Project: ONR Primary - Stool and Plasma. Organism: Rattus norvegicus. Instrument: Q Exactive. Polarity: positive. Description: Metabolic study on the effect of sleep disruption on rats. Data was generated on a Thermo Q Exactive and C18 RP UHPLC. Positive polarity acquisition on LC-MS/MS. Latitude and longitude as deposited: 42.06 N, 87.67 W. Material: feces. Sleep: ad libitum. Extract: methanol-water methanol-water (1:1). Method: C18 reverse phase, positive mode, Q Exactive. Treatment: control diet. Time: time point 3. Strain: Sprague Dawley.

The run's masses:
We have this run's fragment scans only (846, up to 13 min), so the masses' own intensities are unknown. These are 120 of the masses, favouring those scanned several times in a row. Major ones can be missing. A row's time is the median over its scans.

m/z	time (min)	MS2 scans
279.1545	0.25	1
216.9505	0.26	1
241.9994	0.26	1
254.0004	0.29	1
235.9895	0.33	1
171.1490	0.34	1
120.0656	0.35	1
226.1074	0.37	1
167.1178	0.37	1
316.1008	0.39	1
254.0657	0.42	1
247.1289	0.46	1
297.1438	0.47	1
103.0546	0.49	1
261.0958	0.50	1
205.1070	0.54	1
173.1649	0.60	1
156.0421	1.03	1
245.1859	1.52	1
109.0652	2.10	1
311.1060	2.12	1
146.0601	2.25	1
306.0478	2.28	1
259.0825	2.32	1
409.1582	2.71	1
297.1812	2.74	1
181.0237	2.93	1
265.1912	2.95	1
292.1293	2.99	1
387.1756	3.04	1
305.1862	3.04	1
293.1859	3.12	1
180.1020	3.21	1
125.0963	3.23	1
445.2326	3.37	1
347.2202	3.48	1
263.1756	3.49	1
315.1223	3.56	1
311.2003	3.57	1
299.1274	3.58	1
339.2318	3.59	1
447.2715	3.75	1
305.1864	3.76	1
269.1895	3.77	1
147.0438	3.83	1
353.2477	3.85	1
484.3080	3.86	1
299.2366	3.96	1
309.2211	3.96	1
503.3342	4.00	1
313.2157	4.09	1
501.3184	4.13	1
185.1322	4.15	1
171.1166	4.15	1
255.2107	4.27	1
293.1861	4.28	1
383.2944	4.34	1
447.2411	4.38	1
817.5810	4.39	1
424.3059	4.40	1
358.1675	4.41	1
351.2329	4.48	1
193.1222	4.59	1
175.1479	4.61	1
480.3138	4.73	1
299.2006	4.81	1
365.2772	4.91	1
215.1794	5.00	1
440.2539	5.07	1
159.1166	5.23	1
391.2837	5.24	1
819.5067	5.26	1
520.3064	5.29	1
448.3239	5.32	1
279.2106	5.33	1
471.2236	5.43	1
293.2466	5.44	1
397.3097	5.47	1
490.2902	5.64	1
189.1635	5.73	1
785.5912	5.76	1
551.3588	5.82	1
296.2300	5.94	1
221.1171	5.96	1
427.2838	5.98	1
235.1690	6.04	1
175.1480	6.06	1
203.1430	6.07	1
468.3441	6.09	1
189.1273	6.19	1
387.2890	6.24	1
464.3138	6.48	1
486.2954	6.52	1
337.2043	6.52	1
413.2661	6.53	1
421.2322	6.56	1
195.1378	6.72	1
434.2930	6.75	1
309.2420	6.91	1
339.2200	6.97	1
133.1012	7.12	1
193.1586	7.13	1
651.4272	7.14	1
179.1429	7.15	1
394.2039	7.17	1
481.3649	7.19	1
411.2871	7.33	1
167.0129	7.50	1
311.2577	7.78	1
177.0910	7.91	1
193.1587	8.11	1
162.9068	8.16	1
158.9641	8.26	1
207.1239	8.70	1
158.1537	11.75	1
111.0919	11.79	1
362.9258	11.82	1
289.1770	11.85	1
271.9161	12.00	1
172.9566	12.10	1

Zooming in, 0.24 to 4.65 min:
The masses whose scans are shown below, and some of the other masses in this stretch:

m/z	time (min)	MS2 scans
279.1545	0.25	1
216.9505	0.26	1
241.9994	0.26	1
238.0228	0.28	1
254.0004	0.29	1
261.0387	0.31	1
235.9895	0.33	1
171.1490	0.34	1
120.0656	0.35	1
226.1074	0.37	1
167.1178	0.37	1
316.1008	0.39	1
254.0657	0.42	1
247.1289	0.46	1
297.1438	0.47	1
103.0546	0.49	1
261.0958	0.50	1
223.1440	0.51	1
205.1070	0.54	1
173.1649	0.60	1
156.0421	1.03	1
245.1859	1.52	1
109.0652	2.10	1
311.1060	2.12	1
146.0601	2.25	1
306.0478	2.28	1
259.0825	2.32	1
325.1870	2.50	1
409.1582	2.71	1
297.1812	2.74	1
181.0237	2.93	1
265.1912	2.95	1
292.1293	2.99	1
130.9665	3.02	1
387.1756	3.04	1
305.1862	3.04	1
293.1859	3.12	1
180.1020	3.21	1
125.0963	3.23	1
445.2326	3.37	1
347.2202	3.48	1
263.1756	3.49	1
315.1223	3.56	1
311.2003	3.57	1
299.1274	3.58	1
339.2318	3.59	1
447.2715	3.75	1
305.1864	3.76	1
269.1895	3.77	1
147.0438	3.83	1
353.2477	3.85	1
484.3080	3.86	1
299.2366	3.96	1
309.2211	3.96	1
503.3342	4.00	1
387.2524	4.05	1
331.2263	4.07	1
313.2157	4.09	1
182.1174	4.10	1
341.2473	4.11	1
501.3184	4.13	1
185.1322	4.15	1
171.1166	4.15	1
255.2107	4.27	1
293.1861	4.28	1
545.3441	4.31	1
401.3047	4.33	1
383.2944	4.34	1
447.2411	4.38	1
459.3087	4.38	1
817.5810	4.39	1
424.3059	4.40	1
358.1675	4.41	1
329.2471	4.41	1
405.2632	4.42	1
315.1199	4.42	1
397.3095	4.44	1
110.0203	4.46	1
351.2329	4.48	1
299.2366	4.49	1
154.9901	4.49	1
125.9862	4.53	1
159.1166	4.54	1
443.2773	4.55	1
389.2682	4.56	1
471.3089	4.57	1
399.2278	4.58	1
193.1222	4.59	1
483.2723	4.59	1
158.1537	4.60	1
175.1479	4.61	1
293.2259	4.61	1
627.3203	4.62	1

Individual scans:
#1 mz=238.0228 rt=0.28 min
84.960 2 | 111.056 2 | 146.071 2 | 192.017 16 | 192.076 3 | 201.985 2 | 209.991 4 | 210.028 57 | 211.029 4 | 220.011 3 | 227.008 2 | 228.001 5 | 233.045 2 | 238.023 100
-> Mass differences fit CO to 210.028, CH2O2 to 192.017.

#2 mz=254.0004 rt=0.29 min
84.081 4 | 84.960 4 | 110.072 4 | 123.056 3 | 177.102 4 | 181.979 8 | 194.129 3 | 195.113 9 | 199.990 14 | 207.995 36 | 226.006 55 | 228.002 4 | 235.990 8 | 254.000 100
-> Mass differences fit H2O to 235.990, CO to 226.006, CH2O2 to 207.995.

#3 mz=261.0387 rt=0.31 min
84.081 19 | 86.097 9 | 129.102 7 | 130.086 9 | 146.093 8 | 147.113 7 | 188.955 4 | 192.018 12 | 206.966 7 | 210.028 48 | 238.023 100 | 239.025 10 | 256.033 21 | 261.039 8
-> By mass alone: 84.081 C5H10N+. Commonly read as 84.081 (lysine or pipecolate immonium), though other structures fit.

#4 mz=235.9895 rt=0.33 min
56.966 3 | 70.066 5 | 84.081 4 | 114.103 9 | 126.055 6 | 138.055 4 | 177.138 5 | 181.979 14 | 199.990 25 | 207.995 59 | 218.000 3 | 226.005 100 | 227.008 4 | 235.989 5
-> Mass differences fit CO to 207.995.

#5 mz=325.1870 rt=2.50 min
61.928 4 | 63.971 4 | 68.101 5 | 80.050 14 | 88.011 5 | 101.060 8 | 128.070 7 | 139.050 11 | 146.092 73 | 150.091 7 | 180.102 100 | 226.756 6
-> Ranked ion formulas (unconfirmed): C15H25N4O4+, score 0.59. The first would be C15H24N4O4 as [M+H]+. Under C15H25N4O4+: assigned product ions: 180.102 C10H14NO2+, 146.092 C5H12N3O2+, 139.050 C6H7N2O2+, 128.070 C6H10NO2+, 101.060 C5H9O2+, 80.050 C5H6N+.

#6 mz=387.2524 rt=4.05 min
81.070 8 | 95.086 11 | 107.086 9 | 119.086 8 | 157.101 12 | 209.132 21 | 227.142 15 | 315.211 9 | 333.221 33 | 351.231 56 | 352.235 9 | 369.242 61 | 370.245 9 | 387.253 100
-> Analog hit: 3alpha,6beta,7beta,12alpha-Tetrahydroxy-5beta-cholan-24-oic Acid | CC(CCC(=O)O)C1CCC2C3C(O)C(O)C4CC(O)CCC4(C)C3CC(O)C12C | [M+H-2H2O]+ | delta -2.0157 | -H2. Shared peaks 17, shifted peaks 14. Ion formula C24H35O4+. The scaffold is a hypothesis.
Annotated peaks:
387.253 = C24H35O4+ (precursor)
369.242 = C24H33O3+ (loss of H2O)
351.231 = C24H31O2+ (loss of 2 H2O)
333.221 = C24H29O+ (loss of 3 H2O)
315.211 = C24H27+
227.142 = C16H19O+ (loss of C8H16O3)
209.132 = C16H17+ (loss of C8H18O4)
157.101 = C12H13+
119.086 = C9H11+
107.086 = C8H11+
95.086 = C7H11+

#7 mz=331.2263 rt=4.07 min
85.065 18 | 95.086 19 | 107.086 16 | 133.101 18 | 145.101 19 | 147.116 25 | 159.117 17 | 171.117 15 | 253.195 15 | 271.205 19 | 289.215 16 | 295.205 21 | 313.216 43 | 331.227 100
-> Composition C21H31O3+; not identified further.
Annotated peaks:
331.227 = C21H31O3+ (precursor)
313.216 = C21H29O2+ (loss of H2O)
271.205 = C19H27O+ (loss of C2H4O2)
253.195 = C19H25+ (loss of C2H6O3)
171.117 = C13H15+ (loss of C8H16O3)
159.117 = C12H15+ (loss of C9H16O3)
147.116 = C11H15+ (loss of C10H16O3)
145.101 = C11H13+ (loss of C10H18O3)
133.101 = C10H13+ (loss of C11H18O3)
107.086 = C8H11+
95.086 = C7H11+
85.065 = C5H9O+

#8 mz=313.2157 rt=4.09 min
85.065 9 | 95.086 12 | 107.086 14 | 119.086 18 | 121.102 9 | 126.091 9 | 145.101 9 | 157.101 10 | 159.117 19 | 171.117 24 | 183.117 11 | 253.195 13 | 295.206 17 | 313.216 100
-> Composition C21H29O2+; not identified further.
Annotated peaks:
313.216 = C21H29O2+ (precursor)
295.206 = C21H27O+ (loss of H2O)
253.195 = C19H25+ (loss of C2H4O2)
183.117 = C14H15+ (loss of C7H14O2)
171.117 = C13H15+ (loss of C8H14O2)
159.117 = C12H15+ (loss of C9H14O2)
157.101 = C12H13+ (loss of C9H16O2)
145.101 = C11H13+ (loss of C10H16O2)
121.102 = C9H13+ (loss of C12H16O2)
119.086 = C9H11+ (loss of C12H18O2)
107.086 = C8H11+
95.086 = C7H11+
85.065 = C5H9O+

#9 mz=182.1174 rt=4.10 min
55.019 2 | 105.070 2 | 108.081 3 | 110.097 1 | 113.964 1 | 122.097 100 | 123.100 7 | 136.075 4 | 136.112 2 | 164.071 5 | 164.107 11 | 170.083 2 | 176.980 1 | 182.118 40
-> Likely formula C10H15NO2 ([M+H]+, ion C10H16NO2+).
Annotated peaks:
182.118 = C10H16NO2+ (precursor)
164.107 = C10H14NO+ (loss of H2O)
122.097 = C8H12N+ (loss of C2H4O2)

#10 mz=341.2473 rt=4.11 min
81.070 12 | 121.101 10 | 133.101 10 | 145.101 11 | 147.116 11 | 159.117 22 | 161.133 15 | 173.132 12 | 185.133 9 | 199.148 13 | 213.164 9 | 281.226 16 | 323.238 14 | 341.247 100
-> Composition C23H33O2+; not identified further.
Annotated peaks:
341.247 = C23H33O2+ (precursor)
323.238 = C23H31O+ (loss of H2O)
281.226 = C21H29+ (loss of C2H4O2)
213.164 = C16H21+ (loss of C7H12O2)
199.148 = C15H19+ (loss of C8H14O2)
185.133 = C14H17+ (loss of C9H16O2)
173.132 = C13H17+ (loss of C10H16O2)
161.133 = C12H17+ (loss of C11H16O2)
159.117 = C12H15+ (loss of C11H18O2)
147.116 = C11H15+ (loss of C12H18O2)
145.101 = C11H13+ (loss of C12H20O2)
133.101 = C10H13+
121.101 = C9H13+
81.070 = C6H9+

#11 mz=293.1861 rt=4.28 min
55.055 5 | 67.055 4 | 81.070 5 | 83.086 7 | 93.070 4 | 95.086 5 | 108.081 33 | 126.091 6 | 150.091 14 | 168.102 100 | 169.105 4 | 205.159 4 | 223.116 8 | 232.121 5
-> Composition C16H25N2O3+; not identified further. A better scan would help confirm this.
Annotated peaks:
168.102 = C9H14NO2+ (loss of C7H11NO)
150.091 = C9H12NO+ (loss of C7H13NO2)
126.091 = C7H12NO+ (loss of C9H13NO2)
108.081 = C7H10N+ (loss of C9H15NO3)
95.086 = C7H11+ (loss of C9H14N2O3)
83.086 = C6H11+
81.070 = C6H9+
55.055 = C4H7+

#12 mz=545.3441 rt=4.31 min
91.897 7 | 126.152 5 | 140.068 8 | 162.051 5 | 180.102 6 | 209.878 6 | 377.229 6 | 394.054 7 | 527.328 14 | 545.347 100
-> Composition C30H50NaO7+; not identified further. A better scan would help confirm this.

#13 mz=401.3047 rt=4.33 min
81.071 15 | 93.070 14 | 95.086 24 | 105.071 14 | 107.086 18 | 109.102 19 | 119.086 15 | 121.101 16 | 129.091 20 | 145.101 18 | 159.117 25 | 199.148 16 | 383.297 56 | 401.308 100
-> Composition C26H41O3+; not identified further.
Annotated peaks:
401.308 = C26H41O3+ (precursor)
199.148 = C15H19+
159.117 = C12H15+
145.101 = C11H13+
129.091 = C7H13O2+
121.101 = C9H13+
119.086 = C9H11+
109.102 = C8H13+
107.086 = C8H11+
105.071 = C8H9+
95.086 = C7H11+
93.070 = C7H9+
81.071 = C6H9+

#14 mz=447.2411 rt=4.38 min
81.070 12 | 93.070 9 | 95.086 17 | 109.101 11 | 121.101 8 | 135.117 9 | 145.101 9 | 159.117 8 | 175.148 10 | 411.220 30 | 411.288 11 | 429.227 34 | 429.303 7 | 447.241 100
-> Tentative composition C22H39O7S+. A better scan would help confirm this.
Annotated peaks:
447.241 = C22H39O7S+ (precursor)
411.220 = C22H35O5S+ (loss of 2 H2O)
175.148 = C13H19+
159.117 = C12H15+
145.101 = C11H13+
135.117 = C10H15+
121.101 = C9H13+
109.101 = C8H13+
95.086 = C7H11+
93.070 = C7H9+
81.070 = C6H9+

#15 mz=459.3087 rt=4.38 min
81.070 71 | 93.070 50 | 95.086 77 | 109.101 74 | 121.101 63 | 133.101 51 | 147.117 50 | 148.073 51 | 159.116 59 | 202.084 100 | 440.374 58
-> Tentative composition C28H43O5+. A better scan would help confirm this.
Annotated peaks:
159.116 = C12H15+
147.117 = C11H15+
133.101 = C10H13+
121.101 = C9H13+
109.101 = C8H13+
95.086 = C7H11+
93.070 = C7H9+
81.070 = C6H9+

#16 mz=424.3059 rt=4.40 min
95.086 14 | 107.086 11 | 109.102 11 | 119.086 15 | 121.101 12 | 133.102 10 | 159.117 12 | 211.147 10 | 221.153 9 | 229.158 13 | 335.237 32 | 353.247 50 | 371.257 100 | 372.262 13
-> [M+NH4]+ of C24H38O5; best candidate, uncertain: 3-Dehydrocholic acid, CC(CCC(=O)O)C1CCC2C3C(O)CC4CC(=O)CCC4(C)C3CC(O)C12C. Likely class: Steroids and steroid derivatives.
Annotated peaks:
353.247 = C24H33O2+
335.237 = C24H31O+
221.153 = C14H21O2+
159.117 = C12H15+
133.102 = C10H13+
121.101 = C9H13+
119.086 = C9H11+
109.102 = C8H13+
107.086 = C8H11+
95.086 = C7H11+
Chance of each structure for C24H38O5 [M+NH4]+:
51% 3-Dehydrocholic acid, CC(CCC(=O)O)C1CCC2C3C(O)CC4CC(=O)CCC4(C)C3CC(O)C12C
6% 6alpha,7alpha-Dihydroxy-3-oxo-5beta-cholan-24-oic Acid, CC(CCC(=O)O)C1CCC2C3C(O)C(O)C4CC(=O)CCC4(C)C3CCC12C
5% 6beta,12alpha-Dihydroxy-3-oxo-5beta-cholan-24-oic Acid, CC(CCC(=O)O)C1CCC2C3CC(O)C4CC(=O)CCC4(C)C3CC(O)C12C
5% CC(CCC(=O)O)C1CCC2C3CCC4CC(O)CC(=O)C4(C)C3CC(O)C12C
33% none of these

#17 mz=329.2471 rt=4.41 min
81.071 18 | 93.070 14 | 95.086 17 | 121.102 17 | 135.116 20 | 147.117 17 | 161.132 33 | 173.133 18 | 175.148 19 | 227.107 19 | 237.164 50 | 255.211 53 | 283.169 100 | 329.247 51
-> Composition C22H33O2+; not identified further. A better scan would help confirm this.
Annotated peaks:
329.247 = C22H33O2+ (precursor)
255.211 = C19H27+ (loss of C3H6O2)
175.148 = C13H19+ (loss of C9H14O2)
173.133 = C13H17+ (loss of C9H16O2)
161.132 = C12H17+ (loss of C10H16O2)
147.117 = C11H15+ (loss of C11H18O2)
135.116 = C10H15+ (loss of C12H18O2)
121.102 = C9H13+
95.086 = C7H11+
93.070 = C7H9+
81.071 = C6H9+

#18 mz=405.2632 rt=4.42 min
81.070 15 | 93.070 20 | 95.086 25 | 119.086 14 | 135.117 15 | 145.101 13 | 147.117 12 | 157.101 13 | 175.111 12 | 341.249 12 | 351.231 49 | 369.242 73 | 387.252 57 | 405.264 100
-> Likely formula C24H36O5 ([M+H]+, ion C24H37O5+).
Annotated peaks:
405.264 = C24H37O5+ (precursor)
387.252 = C24H35O4+ (loss of H2O)
369.242 = C24H33O3+ (loss of 2 H2O)
175.111 = C12H15O+
157.101 = C12H13+
147.117 = C11H15+
145.101 = C11H13+
135.117 = C10H15+
119.086 = C9H11+
95.086 = C7H11+
93.070 = C7H9+
81.070 = C6H9+

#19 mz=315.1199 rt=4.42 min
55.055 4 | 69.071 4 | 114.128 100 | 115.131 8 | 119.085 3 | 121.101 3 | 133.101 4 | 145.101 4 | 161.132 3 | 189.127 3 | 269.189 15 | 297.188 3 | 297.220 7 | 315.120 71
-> Tentative composition C16H20NaO5+. Another ion of the same compound would help confirm this. Some main peaks are unassigned, so the spectrum may be mixed.

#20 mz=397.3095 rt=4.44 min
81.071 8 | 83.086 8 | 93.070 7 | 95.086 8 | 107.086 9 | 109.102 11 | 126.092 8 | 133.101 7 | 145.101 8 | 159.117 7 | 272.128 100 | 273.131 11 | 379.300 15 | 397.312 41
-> Composition C27H41O2+; not identified further. A better scan would help confirm this. Some main peaks are unassigned, so the spectrum may be mixed.

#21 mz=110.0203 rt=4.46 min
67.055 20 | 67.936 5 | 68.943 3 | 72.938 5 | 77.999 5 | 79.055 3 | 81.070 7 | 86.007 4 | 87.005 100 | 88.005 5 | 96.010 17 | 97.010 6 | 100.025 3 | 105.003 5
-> Reads as inorganic or metal-containing ion. A better scan would help confirm this.

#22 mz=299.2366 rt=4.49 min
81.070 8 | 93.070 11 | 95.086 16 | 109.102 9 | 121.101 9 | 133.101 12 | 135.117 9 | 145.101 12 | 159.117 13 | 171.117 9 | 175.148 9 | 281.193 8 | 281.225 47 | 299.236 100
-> Composition C21H31O+; not identified further. Likely class: Steroids and steroid derivatives.
Annotated peaks:
299.236 = C21H31O+ (precursor)
175.148 = C13H19+ (loss of C8H12O)
171.117 = C13H15+ (loss of C8H16O)
159.117 = C12H15+ (loss of C9H16O)
145.101 = C11H13+ (loss of C10H18O)
135.117 = C10H15+ (loss of C11H16O)
133.101 = C10H13+ (loss of C11H18O)
121.101 = C9H13+ (loss of C12H18O)
109.102 = C8H13+ (loss of C13H18O)
95.086 = C7H11+
93.070 = C7H9+
81.070 = C6H9+

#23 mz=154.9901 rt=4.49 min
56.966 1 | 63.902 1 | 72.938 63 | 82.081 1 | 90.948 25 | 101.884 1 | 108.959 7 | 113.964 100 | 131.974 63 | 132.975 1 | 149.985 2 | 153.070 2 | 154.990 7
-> Reads as inorganic or metal-containing ion.

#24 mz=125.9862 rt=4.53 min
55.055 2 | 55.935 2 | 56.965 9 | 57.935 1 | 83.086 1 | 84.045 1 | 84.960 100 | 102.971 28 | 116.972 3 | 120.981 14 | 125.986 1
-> Reads as calcium adduct ion (CaC3H4NO2+).

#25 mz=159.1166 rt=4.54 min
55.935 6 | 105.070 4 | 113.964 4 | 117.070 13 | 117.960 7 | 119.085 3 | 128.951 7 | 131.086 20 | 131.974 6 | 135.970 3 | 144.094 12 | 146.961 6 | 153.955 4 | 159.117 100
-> Tentative composition C12H15+. A better scan would help confirm this.

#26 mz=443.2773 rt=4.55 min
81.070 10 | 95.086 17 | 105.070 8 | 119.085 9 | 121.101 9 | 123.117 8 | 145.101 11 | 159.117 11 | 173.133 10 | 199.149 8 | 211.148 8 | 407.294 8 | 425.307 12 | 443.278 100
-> Tentative composition C27H39O5+. A better scan would help confirm this.
Annotated peaks:
443.278 = C27H39O5+ (precursor)
211.148 = C16H19+
199.149 = C15H19+
173.133 = C13H17+
159.117 = C12H15+
145.101 = C11H13+
123.117 = C9H15+
121.101 = C9H13+
119.085 = C9H11+
105.070 = C8H9+
95.086 = C7H11+
81.070 = C6H9+

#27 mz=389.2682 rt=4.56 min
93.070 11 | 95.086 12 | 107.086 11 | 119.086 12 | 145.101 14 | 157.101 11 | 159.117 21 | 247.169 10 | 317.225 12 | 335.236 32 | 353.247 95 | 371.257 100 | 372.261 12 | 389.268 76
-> Likely formula C24H40O6 ([M+H-2H2O]+, ion C24H37O4+).
Annotated peaks:
389.268 = C24H37O4+ (precursor)
371.257 = C24H35O3+ (loss of H2O)
353.247 = C24H33O2+ (loss of 2 H2O)
335.236 = C24H31O+ (loss of 3 H2O)
247.169 = C16H23O2+ (loss of C8H14O2)
159.117 = C12H15+
157.101 = C12H13+
145.101 = C11H13+
119.086 = C9H11+
107.086 = C8H11+
95.086 = C7H11+
93.070 = C7H9+
Chance of each structure:
11% 3beta,7alpha,12alpha-Trihydroxychol-5-en-24-oic Acid, CC(CCC(=O)O)C1CCC2C3C(O)C=C4CC(O)CCC4(C)C3CC(O)C12C as [M+H-H2O]+
5% CC(CCC(=O)O)C1CCC2C3C(O)C(O)C4CC(O)CCC4(C)C3CC(O)C12C as [M+H-2H2O]+
4% CC(CCC(=O)O)C1CCC2C3C(=O)C(O)C4CC(O)CCC4(C)C3CCC12C as [M+H-H2O]+
80% none of these

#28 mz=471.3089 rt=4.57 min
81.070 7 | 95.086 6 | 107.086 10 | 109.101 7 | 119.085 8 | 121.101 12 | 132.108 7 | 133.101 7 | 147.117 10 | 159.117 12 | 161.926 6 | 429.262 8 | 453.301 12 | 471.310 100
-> Tentative composition C29H43O5+. A better scan would help confirm this.
Annotated peaks:
471.310 = C29H43O5+ (precursor)
453.301 = C29H41O4+ (loss of H2O)
159.117 = C12H15+
147.117 = C11H15+
133.101 = C10H13+
121.101 = C9H13+
119.085 = C9H11+
109.101 = C8H13+
107.086 = C8H11+
95.086 = C7H11+
81.070 = C6H9+

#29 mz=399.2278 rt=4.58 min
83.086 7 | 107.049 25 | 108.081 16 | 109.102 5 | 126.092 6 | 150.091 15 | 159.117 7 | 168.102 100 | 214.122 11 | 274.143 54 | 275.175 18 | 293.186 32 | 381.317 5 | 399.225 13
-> Likely formula C23H30N2O4 ([M+H]+, ion C23H31N2O4+).
Annotated peaks:
399.225 = C23H31N2O4+ (precursor)
293.186 = C16H25N2O3+ (loss of C7H6O)
275.175 = C16H23N2O2+ (loss of C7H8O2)
274.143 = C16H20NO3+ (loss of C7H11NO)
214.122 = C14H16NO+ (loss of C9H15NO3)
168.102 = C9H14NO2+
159.117 = C12H15+
150.091 = C9H12NO+
126.092 = C7H12NO+
109.102 = C8H13+
108.081 = C7H10N+
107.049 = C7H7O+
83.086 = C6H11+

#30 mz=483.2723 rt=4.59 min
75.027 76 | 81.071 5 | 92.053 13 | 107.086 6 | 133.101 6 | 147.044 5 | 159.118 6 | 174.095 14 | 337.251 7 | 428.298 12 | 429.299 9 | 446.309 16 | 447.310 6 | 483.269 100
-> By mass alone: 133.101 C10H13+, 107.086 C8H11+.

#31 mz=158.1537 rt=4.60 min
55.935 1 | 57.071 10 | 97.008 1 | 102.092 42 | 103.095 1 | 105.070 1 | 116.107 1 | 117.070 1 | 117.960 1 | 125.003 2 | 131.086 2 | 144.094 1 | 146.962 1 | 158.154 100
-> Likely formula C9H19NO ([M+H]+, ion C9H20NO+). A better scan would help confirm this.
Annotated peaks:
158.154 = C9H20NO+ (precursor)
102.092 = C5H12NO+ (loss of C4H8)
57.071 = C4H9+ (loss of C5H11NO)

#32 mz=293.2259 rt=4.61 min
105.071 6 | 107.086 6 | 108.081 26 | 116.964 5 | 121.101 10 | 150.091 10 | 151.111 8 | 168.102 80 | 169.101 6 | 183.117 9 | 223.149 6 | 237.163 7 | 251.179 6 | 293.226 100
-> Tentative composition C22H29+. Another ion of the same compound would help confirm this. Some main peaks are unassigned, so the spectrum may be mixed.

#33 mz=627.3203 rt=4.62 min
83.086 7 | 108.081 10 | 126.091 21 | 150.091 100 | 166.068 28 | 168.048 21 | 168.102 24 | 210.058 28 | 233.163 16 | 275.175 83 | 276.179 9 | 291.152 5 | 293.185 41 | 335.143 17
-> Tentative composition C33H47N4O6S+.
Annotated peaks:
293.185 = C16H25N2O3+
291.152 = C16H23N2OS+
275.175 = C16H23N2O2+
210.058 = C10H12NO2S+
168.102 = C9H14NO2+
168.048 = C8H10NOS+
166.068 = C9H12NS+
150.091 = C9H12NO+
126.091 = C7H12NO+
108.081 = C7H10N+
83.086 = C6H11+

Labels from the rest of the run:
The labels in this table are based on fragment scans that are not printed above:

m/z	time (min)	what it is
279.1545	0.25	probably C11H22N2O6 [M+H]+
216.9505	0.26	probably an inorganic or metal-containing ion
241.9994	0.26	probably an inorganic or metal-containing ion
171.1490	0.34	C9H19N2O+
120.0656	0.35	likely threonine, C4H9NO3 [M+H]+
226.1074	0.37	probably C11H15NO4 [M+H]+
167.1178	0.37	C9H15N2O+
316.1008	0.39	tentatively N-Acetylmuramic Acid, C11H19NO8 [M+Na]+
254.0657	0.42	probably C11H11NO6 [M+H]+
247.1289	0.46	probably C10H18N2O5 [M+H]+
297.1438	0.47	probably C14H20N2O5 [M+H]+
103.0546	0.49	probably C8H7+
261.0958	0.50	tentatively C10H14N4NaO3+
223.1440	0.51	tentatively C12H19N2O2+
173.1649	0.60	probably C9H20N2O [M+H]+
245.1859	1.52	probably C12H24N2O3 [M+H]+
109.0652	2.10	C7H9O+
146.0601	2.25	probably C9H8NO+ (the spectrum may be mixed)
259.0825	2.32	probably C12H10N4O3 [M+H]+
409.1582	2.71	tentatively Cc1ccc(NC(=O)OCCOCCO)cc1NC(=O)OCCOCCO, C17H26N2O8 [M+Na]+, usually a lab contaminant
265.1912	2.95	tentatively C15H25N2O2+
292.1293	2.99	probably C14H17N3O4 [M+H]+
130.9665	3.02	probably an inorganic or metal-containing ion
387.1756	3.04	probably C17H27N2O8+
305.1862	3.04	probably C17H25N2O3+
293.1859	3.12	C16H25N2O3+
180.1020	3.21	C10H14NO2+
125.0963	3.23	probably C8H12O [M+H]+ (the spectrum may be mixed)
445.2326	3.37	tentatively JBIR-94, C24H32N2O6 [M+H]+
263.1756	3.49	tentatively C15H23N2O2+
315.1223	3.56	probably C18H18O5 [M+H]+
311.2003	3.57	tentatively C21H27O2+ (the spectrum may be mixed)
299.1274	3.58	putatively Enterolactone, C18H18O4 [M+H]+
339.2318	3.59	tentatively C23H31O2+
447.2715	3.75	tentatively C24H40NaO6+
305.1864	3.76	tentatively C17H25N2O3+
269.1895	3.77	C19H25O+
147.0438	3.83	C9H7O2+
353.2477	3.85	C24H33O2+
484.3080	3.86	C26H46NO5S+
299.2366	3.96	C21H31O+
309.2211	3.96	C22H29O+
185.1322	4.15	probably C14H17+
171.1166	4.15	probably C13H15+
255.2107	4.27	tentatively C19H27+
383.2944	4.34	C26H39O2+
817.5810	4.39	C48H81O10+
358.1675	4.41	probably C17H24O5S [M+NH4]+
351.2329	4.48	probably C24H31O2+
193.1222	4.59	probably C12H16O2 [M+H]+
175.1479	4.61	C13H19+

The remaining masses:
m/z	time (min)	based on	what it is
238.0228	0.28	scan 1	no label
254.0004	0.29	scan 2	no label
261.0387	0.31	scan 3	no label
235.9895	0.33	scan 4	no label
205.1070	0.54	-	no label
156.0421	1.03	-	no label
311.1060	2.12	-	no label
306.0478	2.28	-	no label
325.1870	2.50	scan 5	no label
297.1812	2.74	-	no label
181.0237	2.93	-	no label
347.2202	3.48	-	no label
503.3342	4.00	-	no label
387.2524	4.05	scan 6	C24H35O4+
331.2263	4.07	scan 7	C21H31O3+
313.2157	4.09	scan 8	C21H29O2+
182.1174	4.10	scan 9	probably C10H15NO2 [M+H]+
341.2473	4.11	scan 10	C23H33O2+
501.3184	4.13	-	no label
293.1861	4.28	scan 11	probably C16H25N2O3+
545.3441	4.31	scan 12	probably C30H50NaO7+
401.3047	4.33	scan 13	C26H41O3+
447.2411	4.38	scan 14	tentatively C22H39O7S+
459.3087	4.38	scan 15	tentatively C28H43O5+
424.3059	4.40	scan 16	tentatively 3-Dehydrocholic acid, C24H38O5 [M+NH4]+
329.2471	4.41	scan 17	probably C22H33O2+
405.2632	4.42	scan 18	probably C24H36O5 [M+H]+
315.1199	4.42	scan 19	tentatively C16H20NaO5+ (the spectrum may be mixed)
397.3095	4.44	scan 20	probably C27H41O2+ (the spectrum may be mixed)
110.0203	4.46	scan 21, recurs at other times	probably an inorganic or metal-containing ion (perhaps background, or a peak's tail)
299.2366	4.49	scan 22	C21H31O+
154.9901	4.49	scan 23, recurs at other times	probably an inorganic or metal-containing ion (perhaps background, or a peak's tail)
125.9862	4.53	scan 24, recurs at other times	probably a calcium adduct ion (perhaps background, or a peak's tail)
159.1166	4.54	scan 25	tentatively C12H15+
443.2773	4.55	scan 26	tentatively C27H39O5+
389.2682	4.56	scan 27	probably C24H40O6 [M+H-2H2O]+
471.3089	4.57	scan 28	tentatively C29H43O5+
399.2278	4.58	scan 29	probably C23H30N2O4 [M+H]+
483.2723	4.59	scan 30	no label
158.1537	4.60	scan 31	probably C9H19NO [M+H]+
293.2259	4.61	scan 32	tentatively C22H29+ (the spectrum may be mixed)
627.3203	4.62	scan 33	tentatively C33H47N4O6S+